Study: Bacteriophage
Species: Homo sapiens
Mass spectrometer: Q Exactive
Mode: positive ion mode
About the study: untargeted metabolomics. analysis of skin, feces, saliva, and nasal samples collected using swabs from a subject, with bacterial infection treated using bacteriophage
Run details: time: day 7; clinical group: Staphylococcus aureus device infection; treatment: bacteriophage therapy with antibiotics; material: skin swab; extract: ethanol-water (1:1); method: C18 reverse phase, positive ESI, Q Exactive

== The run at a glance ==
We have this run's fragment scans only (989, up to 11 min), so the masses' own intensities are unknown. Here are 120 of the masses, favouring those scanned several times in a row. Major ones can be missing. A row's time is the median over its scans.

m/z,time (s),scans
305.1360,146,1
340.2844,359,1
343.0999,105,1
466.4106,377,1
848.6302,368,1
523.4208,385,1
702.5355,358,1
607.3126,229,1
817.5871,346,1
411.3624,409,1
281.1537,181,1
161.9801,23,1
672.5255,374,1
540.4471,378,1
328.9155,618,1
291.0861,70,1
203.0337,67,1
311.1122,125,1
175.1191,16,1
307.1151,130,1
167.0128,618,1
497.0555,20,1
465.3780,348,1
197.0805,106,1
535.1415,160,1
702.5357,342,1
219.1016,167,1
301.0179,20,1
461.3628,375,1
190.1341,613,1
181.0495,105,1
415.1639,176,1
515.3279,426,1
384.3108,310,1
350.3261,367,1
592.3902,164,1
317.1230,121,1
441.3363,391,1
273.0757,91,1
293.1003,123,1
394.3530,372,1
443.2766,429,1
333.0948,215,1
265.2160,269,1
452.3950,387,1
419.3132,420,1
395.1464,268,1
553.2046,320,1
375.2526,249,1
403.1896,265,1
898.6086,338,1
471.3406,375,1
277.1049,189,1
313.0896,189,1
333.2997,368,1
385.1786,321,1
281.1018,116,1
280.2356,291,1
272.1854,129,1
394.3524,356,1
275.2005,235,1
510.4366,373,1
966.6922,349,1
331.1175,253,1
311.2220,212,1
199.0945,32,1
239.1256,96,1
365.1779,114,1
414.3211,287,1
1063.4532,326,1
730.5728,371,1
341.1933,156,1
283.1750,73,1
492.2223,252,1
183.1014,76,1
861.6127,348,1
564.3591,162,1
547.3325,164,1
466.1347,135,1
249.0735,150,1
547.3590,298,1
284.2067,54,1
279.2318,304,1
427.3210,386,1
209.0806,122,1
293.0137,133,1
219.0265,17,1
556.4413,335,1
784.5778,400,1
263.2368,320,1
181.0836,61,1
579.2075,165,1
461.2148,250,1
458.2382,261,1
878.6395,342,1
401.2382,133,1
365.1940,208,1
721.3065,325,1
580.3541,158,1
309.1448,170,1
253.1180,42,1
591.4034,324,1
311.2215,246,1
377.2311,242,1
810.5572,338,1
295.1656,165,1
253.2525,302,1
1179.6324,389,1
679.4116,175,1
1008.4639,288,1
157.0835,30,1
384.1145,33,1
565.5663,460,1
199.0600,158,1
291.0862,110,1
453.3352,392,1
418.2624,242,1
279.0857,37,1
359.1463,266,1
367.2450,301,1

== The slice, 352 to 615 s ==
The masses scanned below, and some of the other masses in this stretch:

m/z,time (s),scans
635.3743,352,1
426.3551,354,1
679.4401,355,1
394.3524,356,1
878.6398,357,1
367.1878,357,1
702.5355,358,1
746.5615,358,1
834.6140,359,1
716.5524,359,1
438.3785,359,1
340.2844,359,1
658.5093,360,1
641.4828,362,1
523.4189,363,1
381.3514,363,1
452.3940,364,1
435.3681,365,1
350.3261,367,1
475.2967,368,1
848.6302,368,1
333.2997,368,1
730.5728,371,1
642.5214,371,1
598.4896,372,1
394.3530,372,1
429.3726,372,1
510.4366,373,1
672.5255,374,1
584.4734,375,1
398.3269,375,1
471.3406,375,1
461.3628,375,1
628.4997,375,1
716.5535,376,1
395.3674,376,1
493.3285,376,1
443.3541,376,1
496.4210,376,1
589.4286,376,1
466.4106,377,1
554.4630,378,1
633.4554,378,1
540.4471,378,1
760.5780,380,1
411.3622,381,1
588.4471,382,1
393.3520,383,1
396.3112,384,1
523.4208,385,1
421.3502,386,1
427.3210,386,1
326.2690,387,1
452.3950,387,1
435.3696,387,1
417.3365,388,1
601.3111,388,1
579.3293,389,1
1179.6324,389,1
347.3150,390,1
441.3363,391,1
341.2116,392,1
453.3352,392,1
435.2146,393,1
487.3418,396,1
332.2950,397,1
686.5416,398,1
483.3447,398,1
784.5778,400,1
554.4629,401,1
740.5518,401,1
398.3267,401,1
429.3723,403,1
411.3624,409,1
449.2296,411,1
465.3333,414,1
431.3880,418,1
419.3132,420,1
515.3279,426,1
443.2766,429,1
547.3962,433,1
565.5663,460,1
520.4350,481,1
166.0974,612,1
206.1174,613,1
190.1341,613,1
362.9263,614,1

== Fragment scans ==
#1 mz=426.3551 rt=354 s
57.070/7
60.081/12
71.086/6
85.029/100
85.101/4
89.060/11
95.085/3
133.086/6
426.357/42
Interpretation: Low-mass fragments fit 133.086 C6H13O3+, 89.060 C4H9O2+, 85.029 C4H5O2+, 71.086 C5H11+, 60.081 C3H10N+, 57.070 C4H9+. Commonly read as 85.029 (the acylcarnitine marker), though other structures fit. No confident formula. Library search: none.

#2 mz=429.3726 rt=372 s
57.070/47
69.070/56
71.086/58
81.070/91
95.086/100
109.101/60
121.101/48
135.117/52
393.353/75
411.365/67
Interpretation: Ion C29H49O2+, likely [M+H]+ of C29H48O2; structure open. Confidence 0.76. Class: Steroids and steroid derivatives.
Peaks: 57.070: C4H9+; 69.070: C5H9+; 71.086: C5H11+; 81.070: C6H9+; 95.086: C7H11+; 109.101: C8H13+; 121.101: C9H13+; 135.117: C10H15+; 393.353: C29H45+ loss of 2 H2O
Candidates for C29H48O2 [M+H]+, with the chance of each: Stigmastane-3,6-dione, CCC(CCC(C)C1CCC2C3CC(=O)C4CC(=O)CCC4(C)C3CCC12C)C(C)C 0.05; CCC(CCC(C)C1CCC2C3C(=O)C=C4CC(O)CCC4(C)C3CCC12C)C(C)C 0.05; other 0.90

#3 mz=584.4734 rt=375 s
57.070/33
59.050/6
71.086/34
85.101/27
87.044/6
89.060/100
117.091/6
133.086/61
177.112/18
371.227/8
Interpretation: Tentatively CCCCCCCCCCCCCCOCCOCCOCCOCCOCCOCCOCCOCCO or a related isomer (C30H62O9, [M+NH4]+). Confidence 0.50. Class: Organooxygen compounds.
Peaks: 57.070: C4H9+; 59.050: C3H7O+; 71.086: C5H11+; 85.101: C6H13+; 87.044: C4H7O2+; 89.060: C4H9O2+; 117.091: C6H13O2+; 133.086: C6H13O3+; 177.112: C8H17O4+; 371.227: C16H35O9+

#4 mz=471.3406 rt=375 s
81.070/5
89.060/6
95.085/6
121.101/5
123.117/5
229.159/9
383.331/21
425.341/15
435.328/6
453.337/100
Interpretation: Low-mass fragments fit 123.117 C9H15+, 95.085 C7H11+, 89.060 C4H9O2+. No confident formula. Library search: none.

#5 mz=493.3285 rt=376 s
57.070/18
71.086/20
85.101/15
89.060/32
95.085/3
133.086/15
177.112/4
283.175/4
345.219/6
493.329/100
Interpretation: Candidate ion formulas, none certain: C25H50O7P+ 0.80. If right, neutral C25H49O7P, [M+H]+. Assuming C25H50O7P+: fragments: 345.219 C18H34O4P+, 95.085 C7H11+, 85.101 C6H13+, 71.086 C5H11+, 57.070 C4H9+. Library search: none.

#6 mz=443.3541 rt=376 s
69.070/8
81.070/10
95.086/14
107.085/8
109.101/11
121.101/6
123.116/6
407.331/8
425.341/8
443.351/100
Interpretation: Ion C29H47O3+, likely [M+H]+ of C29H46O3; structure open. Confidence 0.80.
Peaks: 69.070: C5H9+; 81.070: C6H9+; 95.086: C7H11+; 107.085: C8H11+; 109.101: C8H13+; 121.101: C9H13+; 123.116: C9H15+; 407.331: C29H43O+ loss of 2 H2O; 425.341: C29H45O2+ loss of H2O; 443.351: precursor

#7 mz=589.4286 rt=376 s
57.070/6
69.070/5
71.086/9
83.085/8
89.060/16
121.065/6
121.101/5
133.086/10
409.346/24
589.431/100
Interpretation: Comes out with scan 3, and together they fit one molecule, C30H62O9, as [M+NH4]+ there and [M+Na]+ here. The ion is then C30H62NaO9+.
Peaks: 57.070: C4H9+; 69.070: C5H9+; 71.086: C5H11+; 83.085: C6H11+; 89.060: C4H9O2+; 121.065: C8H9O+; 121.101: C9H13+; 133.086: C6H13O3+; 589.431: precursor

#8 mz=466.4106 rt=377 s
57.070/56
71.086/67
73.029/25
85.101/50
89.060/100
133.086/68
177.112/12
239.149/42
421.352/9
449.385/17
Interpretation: Tentatively CCCCCCCCCCCCCCCOCCOCCOCCOCCOCCO or a related isomer (C25H52O6, [M+NH4]+). Confidence 0.56. Class: Organooxygen compounds.
Peaks: 57.070: C4H9+; 71.086: C5H11+; 73.029: C3H5O2+; 85.101: C6H13+; 239.149: C10H23O6+; 421.352: C23H49O6+ loss of C2H7N; 449.385: C25H53O6+ loss of NH3

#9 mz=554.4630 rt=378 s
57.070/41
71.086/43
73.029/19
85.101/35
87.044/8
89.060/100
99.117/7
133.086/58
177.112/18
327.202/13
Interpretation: Tentatively CCCCCCCCCCCCCCCOCCOCCOCCOCCOCCOCCOCCO or a related isomer (C29H60O8, [M+NH4]+). Confidence 0.65. Class: Organooxygen compounds.
Peaks: 57.070: C4H9+; 71.086: C5H11+; 73.029: C3H5O2+; 85.101: C6H13+; 87.044: C4H7O2+; 99.117: C7H15+; 327.202: C14H31O8+

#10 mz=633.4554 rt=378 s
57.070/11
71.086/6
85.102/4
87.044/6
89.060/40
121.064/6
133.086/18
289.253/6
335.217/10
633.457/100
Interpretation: Ion C32H66NaO10+, likely [M+Na]+ of C32H66O10; structure open. Confidence 0.91. Class: Organooxygen compounds. Another ion of the same compound would help confirm this.
Peaks: 57.070: C4H9+; 71.086: C5H11+; 85.102: C6H13+; 87.044: C4H7O2+; 89.060: C4H9O2+; 121.064: C8H9O+; 133.086: C6H13O3+; 289.253: C20H33O+; 633.457: precursor

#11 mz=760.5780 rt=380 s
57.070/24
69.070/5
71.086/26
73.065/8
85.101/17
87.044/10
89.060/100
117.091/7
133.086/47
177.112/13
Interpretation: Tentatively CCCCCCCCCCCCCCOCCOCCOCCOCCOCCOCCOCCOCCOCCOCCOCCOCCO or a related isomer (C38H78O13, [M+NH4]+). Confidence 0.53. Class: Organooxygen compounds.
Peaks: 57.070: C4H9+; 69.070: C5H9+; 71.086: C5H11+; 73.065: C4H9O+; 85.101: C6H13+; 87.044: C4H7O2+; 89.060: C4H9O2+; 117.091: C6H13O2+; 133.086: C6H13O3+; 177.112: C8H17O4+

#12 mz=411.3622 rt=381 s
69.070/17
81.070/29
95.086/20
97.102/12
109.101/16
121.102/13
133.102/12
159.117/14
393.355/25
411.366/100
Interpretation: Low-mass fragments fit 159.117 C12H15+, 133.102 C10H13+, 121.102 C9H13+, 109.101 C8H13+, 97.102 C7H13+, 95.086 C7H11+, 81.070 C6H9+, 69.070 C5H9+. No confident formula. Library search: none.

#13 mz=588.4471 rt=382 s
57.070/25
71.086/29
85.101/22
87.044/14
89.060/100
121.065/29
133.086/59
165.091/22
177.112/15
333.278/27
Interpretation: Tentatively CCCCCCCCCCCCc1ccc(OCCOCCOCCOCCOCCOCCOCCO)cc1 or a related isomer (C32H58O8, [M+NH4]+). Confidence 0.52.
Peaks: 57.070: C4H9+; 71.086: C5H11+; 85.101: C6H13+; 87.044: C4H7O2+; 121.065: C8H9O+; 165.091: C10H13O2+
Candidates for C32H58O8 [M+NH4]+, with the chance of each: CCCCCCCCCCCCc1ccc(OCCOCCOCCOCCOCCOCCOCCO)cc1 0.09; CCCCCCCCCCC(C)c1ccc(OCCOCCOCCOCCOCCOCCOCCO)cc1 (in silico) 0.03; other 0.88

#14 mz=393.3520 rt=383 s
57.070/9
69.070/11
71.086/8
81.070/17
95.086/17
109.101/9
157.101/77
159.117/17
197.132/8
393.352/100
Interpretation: Ion formula probably C29H45+. Another ion of the same compound would help confirm this. Confidence 0.89.
Peaks: 57.070: C4H9+; 69.070: C5H9+; 71.086: C5H11+; 81.070: C6H9+; 95.086: C7H11+; 109.101: C8H13+; 157.101: C12H13+; 159.117: C12H15+; 197.132: C15H17+ loss of C14H28; 393.352: precursor

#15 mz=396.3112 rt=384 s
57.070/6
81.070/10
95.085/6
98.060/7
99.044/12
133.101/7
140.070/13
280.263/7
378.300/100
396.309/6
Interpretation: The ion is C23H42NO4+. Confidence 0.97.
Peaks: 57.070: C4H9+; 81.070: C6H9+; 95.085: C7H11+; 98.060: C5H8NO+; 99.044: C5H7O2+; 133.101: C10H13+; 140.070: C7H10NO2+; 280.263: C18H34NO+ loss of C5H8O3; 378.300: C23H40NO3+ loss of H2O; 396.309: precursor

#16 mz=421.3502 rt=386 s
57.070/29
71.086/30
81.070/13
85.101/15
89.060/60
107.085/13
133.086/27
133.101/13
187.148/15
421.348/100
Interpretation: Low-mass fragments fit 133.101 C10H13+, 133.086 C6H13O3+, 107.085 C8H11+, 89.060 C4H9O2+, 85.101 C6H13+, 81.070 C6H9+, 71.086 C5H11+, 57.070 C4H9+. Commonly read as 133.086 (polyethylene glycol unit), 89.060 (polyethylene glycol unit), though other structures fit. No confident formula. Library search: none.

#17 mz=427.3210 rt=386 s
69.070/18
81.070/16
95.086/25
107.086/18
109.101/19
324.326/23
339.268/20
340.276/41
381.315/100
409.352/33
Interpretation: Ion formula probably C28H43O3+. Confidence 0.83.
Peaks: 69.070: C5H9+; 81.070: C6H9+; 95.086: C7H11+; 107.086: C8H11+; 109.101: C8H13+; 339.268: C24H35O+ loss of C4H8O2; 340.276: C24H36O+•; 381.315: C27H41O+ loss of CH2O2

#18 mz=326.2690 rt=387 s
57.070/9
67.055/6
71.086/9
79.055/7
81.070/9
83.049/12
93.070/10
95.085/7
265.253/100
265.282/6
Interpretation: The ion is C19H36NO3+. Confidence 1.00.
Peaks: 57.070: C4H9+; 67.055: C5H7+; 71.086: C5H11+; 79.055: C6H7+; 81.070: C6H9+; 83.049: C5H7O+; 93.070: C7H9+; 95.085: C7H11+; 265.253: C18H33O+ loss of CH3NO2

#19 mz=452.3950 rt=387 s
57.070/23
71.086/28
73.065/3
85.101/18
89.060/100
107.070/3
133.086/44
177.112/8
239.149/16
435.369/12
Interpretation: Tentatively CCCCCCCCCCCCCCOCCOCCOCCOCCOCCO or a related isomer (C24H50O6, [M+NH4]+). Confidence 0.55. Class: Organooxygen compounds.
Peaks: 57.070: C4H9+; 71.086: C5H11+; 85.101: C6H13+; 239.149: C10H23O6+; 435.369: C24H51O6+ loss of NH3

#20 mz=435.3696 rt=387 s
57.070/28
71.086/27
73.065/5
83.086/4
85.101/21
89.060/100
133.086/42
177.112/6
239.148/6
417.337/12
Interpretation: Comes out with scan 19, and together they fit one molecule, C24H50O6, as [M+NH4]+ there and [M+H]+ here. Tentatively CCCCCCCCCCCCCCOCCOCCOCCOCCOCCO or a related isomer (C24H50O6, [M+H]+). Confidence 0.54. Class: Organooxygen compounds.
Peaks: 57.070: C4H9+; 71.086: C5H11+; 73.065: C4H9O+; 83.086: C6H11+; 85.101: C6H13+; 239.148: C10H23O6+ loss of C14H28

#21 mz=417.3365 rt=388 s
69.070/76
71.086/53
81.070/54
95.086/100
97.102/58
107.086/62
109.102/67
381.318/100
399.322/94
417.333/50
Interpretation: The ion is C27H45O3+. Confidence 0.99.
Peaks: 69.070: C5H9+; 71.086: C5H11+; 81.070: C6H9+; 95.086: C7H11+; 97.102: C7H13+; 107.086: C8H11+; 109.102: C8H13+; 417.333: precursor
Candidates for C27H44O3 [M+H]+, with the chance of each: 5-hydroxy-5a-cholestane-3,6-dione, CC(C)CCCC(C)C1CCC2C3CC(=O)C4(O)CC(=O)CCC4(C)C3CCC12C 0.15; CC(C)CCCC(C)C1CCC2C3CC(O)C45OC4C(=O)CCC5(C)C3CCC12C 0.07; CC(C)CCCC(C)C1CCC2C3C4CC(=O)CC(=O)CCC(C)(O4)C3CCC12C 0.05; 5alpha,8alpha-epidioxycholest-6-en-3beta-ol, CC(C)CCCC(C)C1CCC2C1(C)CCC1C23C=CC2(CC(O)CCC12C)OO3 0.04; CC(C)CCCC(C)C1CCC2C3CC(=O)OC4CC(=O)CCC4(C)C3CCC12C 0.04; other 0.65

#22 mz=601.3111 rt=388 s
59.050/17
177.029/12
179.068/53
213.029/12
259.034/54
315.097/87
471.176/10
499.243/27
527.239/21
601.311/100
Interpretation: Ion C28H51NaO10P+, likely [M+Na]+ of C28H51O10P; structure open. Confidence 0.81.
Peaks: 59.050: C3H7O+; 177.029: C4H11NaO4P+; 179.068: C8H12NaO3+; 213.029: C7H11NaO4P+; 259.034: C8H13NaO6P+; 315.097: C12H21NaO6P+; 471.176: C20H33NaO9P+ loss of C8H18O; 499.243: C23H41NaO8P+ loss of C5H10O2; 527.239: C24H41NaO9P+ loss of C4H10O; 601.311: precursor

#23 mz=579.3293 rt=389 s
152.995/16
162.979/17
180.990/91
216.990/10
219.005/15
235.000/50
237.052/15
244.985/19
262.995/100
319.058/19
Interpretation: Elutes with scan 22, and the two masses fit one molecule, C28H51O10P, as [M+Na]+ there and [M+H]+ here. That would make the ion C28H52O10P+.
Peaks: 152.995: C3H6O5P+; 162.979: C4H4O5P+; 180.990: C4H6O6P+; 216.990: C7H6O6P+; 219.005: C7H8O6P+; 235.000: C7H8O7P+; 237.052: C8H14O6P+; 244.985: C8H6O7P+; 262.995: C8H8O8P+

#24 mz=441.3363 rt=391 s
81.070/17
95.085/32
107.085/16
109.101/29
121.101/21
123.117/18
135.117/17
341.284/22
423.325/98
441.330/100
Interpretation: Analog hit: Alpha-Boswellic acid | CC1(C)CCC2(C)CCC3(C)C(=CCC4C5(C)CCC(O)C(C)(C(=O)O)C5CCC43C)C2C1 | [M+H]+ | delta -16.0313 | -CH4. Ion C29H45O3+, neutral C29H44O3. The formula is firmer than the structure.
Peaks: 81.070: C6H9+; 95.085: C7H11+; 107.085: C8H11+; 109.101: C8H13+; 121.101: C9H13+; 123.117: C9H15+; 135.117: C10H15+; 423.325: C29H43O2+ loss of H2O

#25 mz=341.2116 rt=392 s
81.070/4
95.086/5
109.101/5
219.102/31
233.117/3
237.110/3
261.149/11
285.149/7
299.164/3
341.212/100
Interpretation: The ion is C22H29O3+. Confidence 1.00. Class: Benzene and substituted derivatives.
Peaks: 81.070: C6H9+; 95.086: C7H11+; 109.101: C8H13+; 219.102: C13H15O3+ loss of C9H14; 233.117: C14H17O3+ loss of C8H12; 261.149: C16H21O3+ loss of C6H8; 285.149: C18H21O3+ loss of C4H8; 299.164: C19H23O3+ loss of C3H6; 341.212: precursor

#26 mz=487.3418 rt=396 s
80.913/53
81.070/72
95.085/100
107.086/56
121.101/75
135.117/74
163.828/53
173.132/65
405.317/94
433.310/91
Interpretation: The ion is C30H47O5+. Confidence 0.96.
Peaks: 81.070: C6H9+; 95.085: C7H11+; 107.086: C8H11+; 121.101: C9H13+; 135.117: C10H15+; 173.132: C13H17+; 433.310: C30H41O2+ loss of 3 H2O
Candidates for C30H46O5 [M+H]+, with the chance of each: 24-Hydroxyglycyrrhetic acid, CC1(C(=O)O)CCC2(C)CCC3(C)C(=CC(=O)C4C5(C)CCC(O)C(C)(CO)C5CCC43C)C2C1 0.19; CC1(C(=O)O)CCC2(C)CCC3(C)C4CCC5C(=CC(=O)C(O)C5(C)CO)C4(C)CCC3(C)C2C1 0.10; CC(=CCCC(C)C1CCC2(C)C3C(=O)CC4C(C)(C)C(=O)CCC4(C)C3C(O)CC12C)C(=O)O 0.06; CC1(C(=O)O)CCC2(C)CCC3(C)C(=CC(=O)C4C5(C)CCC(O)C(C)(C)C5C(O)CC43C)C2C1 0.06; CC1(C(=O)O)CCC2(C)CCC3(C)C(=CC(=O)C4C5(C)CCC(O)C(C)(C)C5CC(O)C43C)C2C1 0.05; other 0.54

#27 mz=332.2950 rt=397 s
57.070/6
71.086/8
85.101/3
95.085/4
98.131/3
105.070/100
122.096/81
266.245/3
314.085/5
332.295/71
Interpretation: Ion C22H38NO+, likely [M+H]+ of C22H37NO; structure open. Confidence 0.99. Class: Fatty Acyls.
Peaks: 57.070: C4H9+; 71.086: C5H11+; 105.070: C8H9+; 122.096: C8H12N+; 332.295: precursor

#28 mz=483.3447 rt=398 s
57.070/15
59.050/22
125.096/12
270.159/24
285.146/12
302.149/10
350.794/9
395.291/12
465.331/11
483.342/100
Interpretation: Ion formula probably C26H47N2O6+. This scan alone may not settle the call. Confidence 0.62.
Peaks: 57.070: C4H9+; 59.050: C3H7O+; 125.096: C8H13O+; 395.291: C22H39N2O4+ loss of C4H8O2; 465.331: C26H45N2O5+ loss of H2O; 483.342: precursor

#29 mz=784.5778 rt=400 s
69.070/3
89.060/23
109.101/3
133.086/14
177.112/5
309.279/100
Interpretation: Ion C40H82NO13+, likely [M+NH4]+ of C40H78O13; structure open. Confidence 0.98.
Peaks: 89.060: C4H9O2+; 133.086: C6H13O3+; 177.112: C8H17O4+; 309.279: C20H37O2+
Candidates for C40H78O13 [M+NH4]+, with the chance of each: CCCCCCCCC=CCCCCCCCC(=O)OCCOCCOCCOCCOCCOCCOCCOCCOCCOCCOCCO (in silico) 0.20; other 0.80

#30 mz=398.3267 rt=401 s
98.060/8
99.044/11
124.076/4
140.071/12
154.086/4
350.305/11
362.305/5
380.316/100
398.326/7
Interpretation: The ion is C23H44NO4+. Confidence 0.99.
Peaks: 98.060: C5H8NO+; 99.044: C5H7O2+; 124.076: C7H10NO+; 140.071: C7H10NO2+; 350.305: C22H40NO2+ loss of CH4O2; 362.305: C23H40NO2+ loss of 2 H2O; 380.316: C23H42NO3+ loss of H2O; 398.326: precursor

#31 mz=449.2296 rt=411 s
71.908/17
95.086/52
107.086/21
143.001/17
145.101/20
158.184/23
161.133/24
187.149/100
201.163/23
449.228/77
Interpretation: Low-mass fragments fit 161.133 C12H17+, 145.101 C11H13+, 107.086 C8H11+, 95.086 C7H11+. Candidate ion formulas, none certain: C26H34NaO5+ 0.11. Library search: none.

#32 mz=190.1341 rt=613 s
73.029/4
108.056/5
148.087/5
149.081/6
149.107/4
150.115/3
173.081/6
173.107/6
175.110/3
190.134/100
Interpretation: Ion formula probably C11H16N3+. Confidence 0.64.
Peaks: 108.056: C5H6N3+ loss of C6H10; 148.087: C8H10N3+ loss of C3H6; 149.107: C9H13N2+ loss of C2H3N; 150.115: C9H14N2+•; 173.107: C11H13N2+ loss of NH3; 175.110: C10H13N3+•; 190.134: precursor

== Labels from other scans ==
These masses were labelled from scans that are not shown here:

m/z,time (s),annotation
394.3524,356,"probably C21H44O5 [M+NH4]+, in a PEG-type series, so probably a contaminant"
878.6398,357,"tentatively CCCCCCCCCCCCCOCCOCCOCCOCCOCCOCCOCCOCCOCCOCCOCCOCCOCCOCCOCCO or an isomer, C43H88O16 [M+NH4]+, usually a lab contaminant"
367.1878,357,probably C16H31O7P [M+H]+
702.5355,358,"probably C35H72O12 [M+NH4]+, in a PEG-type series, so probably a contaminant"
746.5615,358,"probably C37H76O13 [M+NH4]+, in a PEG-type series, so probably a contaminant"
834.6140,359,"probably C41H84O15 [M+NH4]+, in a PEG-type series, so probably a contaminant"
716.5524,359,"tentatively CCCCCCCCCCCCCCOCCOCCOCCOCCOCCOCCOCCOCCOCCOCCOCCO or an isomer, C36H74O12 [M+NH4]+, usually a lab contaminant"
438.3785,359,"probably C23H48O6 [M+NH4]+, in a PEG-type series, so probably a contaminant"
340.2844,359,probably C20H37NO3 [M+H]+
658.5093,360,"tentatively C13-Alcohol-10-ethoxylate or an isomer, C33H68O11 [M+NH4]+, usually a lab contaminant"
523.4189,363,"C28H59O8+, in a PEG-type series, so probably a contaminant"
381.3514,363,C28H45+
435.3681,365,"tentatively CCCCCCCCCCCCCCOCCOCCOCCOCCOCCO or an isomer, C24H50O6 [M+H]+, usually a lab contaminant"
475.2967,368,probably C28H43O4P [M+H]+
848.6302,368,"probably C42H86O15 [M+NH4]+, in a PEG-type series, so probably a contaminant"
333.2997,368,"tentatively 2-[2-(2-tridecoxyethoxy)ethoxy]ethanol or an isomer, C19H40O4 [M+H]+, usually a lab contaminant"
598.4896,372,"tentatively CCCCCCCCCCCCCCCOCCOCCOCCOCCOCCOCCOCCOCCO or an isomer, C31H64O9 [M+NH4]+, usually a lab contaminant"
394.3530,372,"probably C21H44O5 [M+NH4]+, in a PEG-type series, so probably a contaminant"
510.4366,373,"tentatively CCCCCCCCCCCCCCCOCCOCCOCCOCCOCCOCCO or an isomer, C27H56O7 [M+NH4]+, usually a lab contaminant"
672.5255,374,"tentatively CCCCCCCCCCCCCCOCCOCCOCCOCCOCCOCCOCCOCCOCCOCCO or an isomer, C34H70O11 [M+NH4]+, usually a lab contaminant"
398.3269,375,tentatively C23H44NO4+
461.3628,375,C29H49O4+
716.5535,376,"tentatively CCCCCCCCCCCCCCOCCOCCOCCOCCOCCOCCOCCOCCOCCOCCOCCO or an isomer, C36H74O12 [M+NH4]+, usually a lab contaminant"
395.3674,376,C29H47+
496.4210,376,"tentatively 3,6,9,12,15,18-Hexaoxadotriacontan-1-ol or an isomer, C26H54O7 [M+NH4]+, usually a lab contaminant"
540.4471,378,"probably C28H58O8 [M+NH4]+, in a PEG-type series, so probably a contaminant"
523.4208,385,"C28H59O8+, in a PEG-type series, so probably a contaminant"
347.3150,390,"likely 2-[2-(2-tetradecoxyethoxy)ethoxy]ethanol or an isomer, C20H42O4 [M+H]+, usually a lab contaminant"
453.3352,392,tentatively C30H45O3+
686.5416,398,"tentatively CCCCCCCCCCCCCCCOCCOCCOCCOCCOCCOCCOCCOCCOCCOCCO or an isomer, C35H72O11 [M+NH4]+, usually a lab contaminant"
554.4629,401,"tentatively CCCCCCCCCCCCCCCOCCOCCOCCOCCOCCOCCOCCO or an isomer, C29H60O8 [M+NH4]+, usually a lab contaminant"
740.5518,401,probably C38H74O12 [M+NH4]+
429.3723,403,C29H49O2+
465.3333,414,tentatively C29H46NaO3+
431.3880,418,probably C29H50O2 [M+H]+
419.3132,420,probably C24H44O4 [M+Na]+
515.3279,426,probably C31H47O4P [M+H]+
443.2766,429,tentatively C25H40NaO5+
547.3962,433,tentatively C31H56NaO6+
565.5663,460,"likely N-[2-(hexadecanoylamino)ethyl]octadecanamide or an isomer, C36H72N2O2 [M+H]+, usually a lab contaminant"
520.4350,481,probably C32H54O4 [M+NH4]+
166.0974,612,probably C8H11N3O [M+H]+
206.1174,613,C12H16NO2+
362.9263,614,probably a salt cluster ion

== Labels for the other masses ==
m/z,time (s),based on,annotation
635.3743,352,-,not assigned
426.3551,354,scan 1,not assigned
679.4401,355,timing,"probably [M+K]+ of the molecule that gives 658.5093 (tentatively C13-Alcohol-10-ethoxylate or an isomer), usually a lab contaminant"
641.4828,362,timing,"probably [M+H]+ of the molecule that gives 658.5093 (tentatively C13-Alcohol-10-ethoxylate or an isomer), usually a lab contaminant"
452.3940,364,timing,"probably [M+NH4]+ of the molecule that gives 435.3681 (tentatively CCCCCCCCCCCCCCOCCOCCOCCOCCOCCO or an isomer), usually a lab contaminant"
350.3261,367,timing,"probably [M+NH4]+ of the molecule that gives 333.2997 (tentatively 2-[2-(2-tridecoxyethoxy)ethoxy]ethanol or an isomer), usually a lab contaminant"
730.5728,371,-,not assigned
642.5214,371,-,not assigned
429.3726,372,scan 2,probably C29H48O2 [M+H]+
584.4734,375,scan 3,"tentatively CCCCCCCCCCCCCCOCCOCCOCCOCCOCCOCCOCCOCCO or an isomer, C30H62O9 [M+NH4]+, usually a lab contaminant"
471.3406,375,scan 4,not assigned
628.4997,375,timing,probably [M+NH4]+ of the molecule that gives 633.4554 (C32H66O10)
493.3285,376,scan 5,not assigned
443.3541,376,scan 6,probably C29H46O3 [M+H]+
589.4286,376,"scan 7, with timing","probably [M+Na]+ of the molecule that gives 584.4734 (tentatively CCCCCCCCCCCCCCOCCOCCOCCOCCOCCOCCOCCOCCO or an isomer), usually a lab contaminant"
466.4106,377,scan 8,"tentatively CCCCCCCCCCCCCCCOCCOCCOCCOCCOCCO or an isomer, C25H52O6 [M+NH4]+, usually a lab contaminant"
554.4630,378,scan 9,"tentatively CCCCCCCCCCCCCCCOCCOCCOCCOCCOCCOCCOCCO or an isomer, C29H60O8 [M+NH4]+, usually a lab contaminant"
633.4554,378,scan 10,probably C32H66O10 [M+Na]+
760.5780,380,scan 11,"tentatively CCCCCCCCCCCCCCOCCOCCOCCOCCOCCOCCOCCOCCOCCOCCOCCOCCO or an isomer, C38H78O13 [M+NH4]+, usually a lab contaminant"
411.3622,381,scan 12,not assigned
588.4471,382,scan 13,"tentatively CCCCCCCCCCCCc1ccc(OCCOCCOCCOCCOCCOCCOCCO)cc1 or an isomer, C32H58O8 [M+NH4]+, usually a lab contaminant"
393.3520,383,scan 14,tentatively C29H45+
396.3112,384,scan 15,C23H42NO4+
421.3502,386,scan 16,not assigned
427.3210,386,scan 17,tentatively C28H43O3+
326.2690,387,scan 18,C19H36NO3+
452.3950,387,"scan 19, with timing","probably [M+NH4]+ of the molecule that gives 435.3696 (tentatively CCCCCCCCCCCCCCOCCOCCOCCOCCOCCO or an isomer), usually a lab contaminant"
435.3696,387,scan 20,"tentatively CCCCCCCCCCCCCCOCCOCCOCCOCCOCCO or an isomer, C24H50O6 [M+H]+, usually a lab contaminant"
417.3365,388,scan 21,C27H45O3+
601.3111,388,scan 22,probably C28H51O10P [M+Na]+
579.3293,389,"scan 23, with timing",probably [M+H]+ of the molecule that gives 601.3111 (C28H51O10P)
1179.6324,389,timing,probably [2M+Na]+ of the molecule that gives 601.3111 (C28H51O10P)
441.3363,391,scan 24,probably C29H44O3 [M+H]+
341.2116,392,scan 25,C22H29O3+
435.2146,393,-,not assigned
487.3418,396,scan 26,C30H47O5+
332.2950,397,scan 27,probably C22H37NO [M+H]+
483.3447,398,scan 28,tentatively C26H47N2O6+
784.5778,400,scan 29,probably C40H78O13 [M+NH4]+
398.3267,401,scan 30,C23H44NO4+
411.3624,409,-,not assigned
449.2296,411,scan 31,not assigned
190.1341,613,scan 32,tentatively C11H16N3+

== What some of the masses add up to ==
- At 360 s, 3 masses probably come from one molecule, tentatively C13-Alcohol-10-ethoxylate or an isomer (C33H68O11), usually a lab contaminant: 658.5093 [M+NH4]+, 641.4828 [M+H]+ and 679.4401 [M+K]+.
- At 365 s, 2 masses probably come from one molecule, tentatively CCCCCCCCCCCCCCOCCOCCOCCOCCOCCO or an isomer (C24H50O6), usually a lab contaminant: 435.3681 [M+H]+ and 452.3940 [M+NH4]+.
- At 368 s, 2 masses probably come from one molecule, tentatively 2-[2-(2-tridecoxyethoxy)ethoxy]ethanol or an isomer (C19H40O4), usually a lab contaminant: 333.2997 [M+H]+ and 350.3261 [M+NH4]+.
- At 375 s, 2 masses probably come from one molecule, tentatively CCCCCCCCCCCCCCOCCOCCOCCOCCOCCOCCOCCOCCO or an isomer (C30H62O9), usually a lab contaminant: 584.4734 [M+NH4]+ and 589.4286 [M+Na]+.
- At 378 s, 2 masses probably come from one molecule, C32H66O10: 633.4554 [M+Na]+ and 628.4997 [M+NH4]+.
- At 387 s, 2 masses probably come from one molecule, tentatively CCCCCCCCCCCCCCOCCOCCOCCOCCOCCO or an isomer (C24H50O6), usually a lab contaminant: 435.3696 [M+H]+ and 452.3950 [M+NH4]+.
- At 388 s, 3 masses probably come from one molecule, C28H51O10P: 601.3111 [M+Na]+, 579.3293 [M+H]+ and 1179.6324 [2M+Na]+.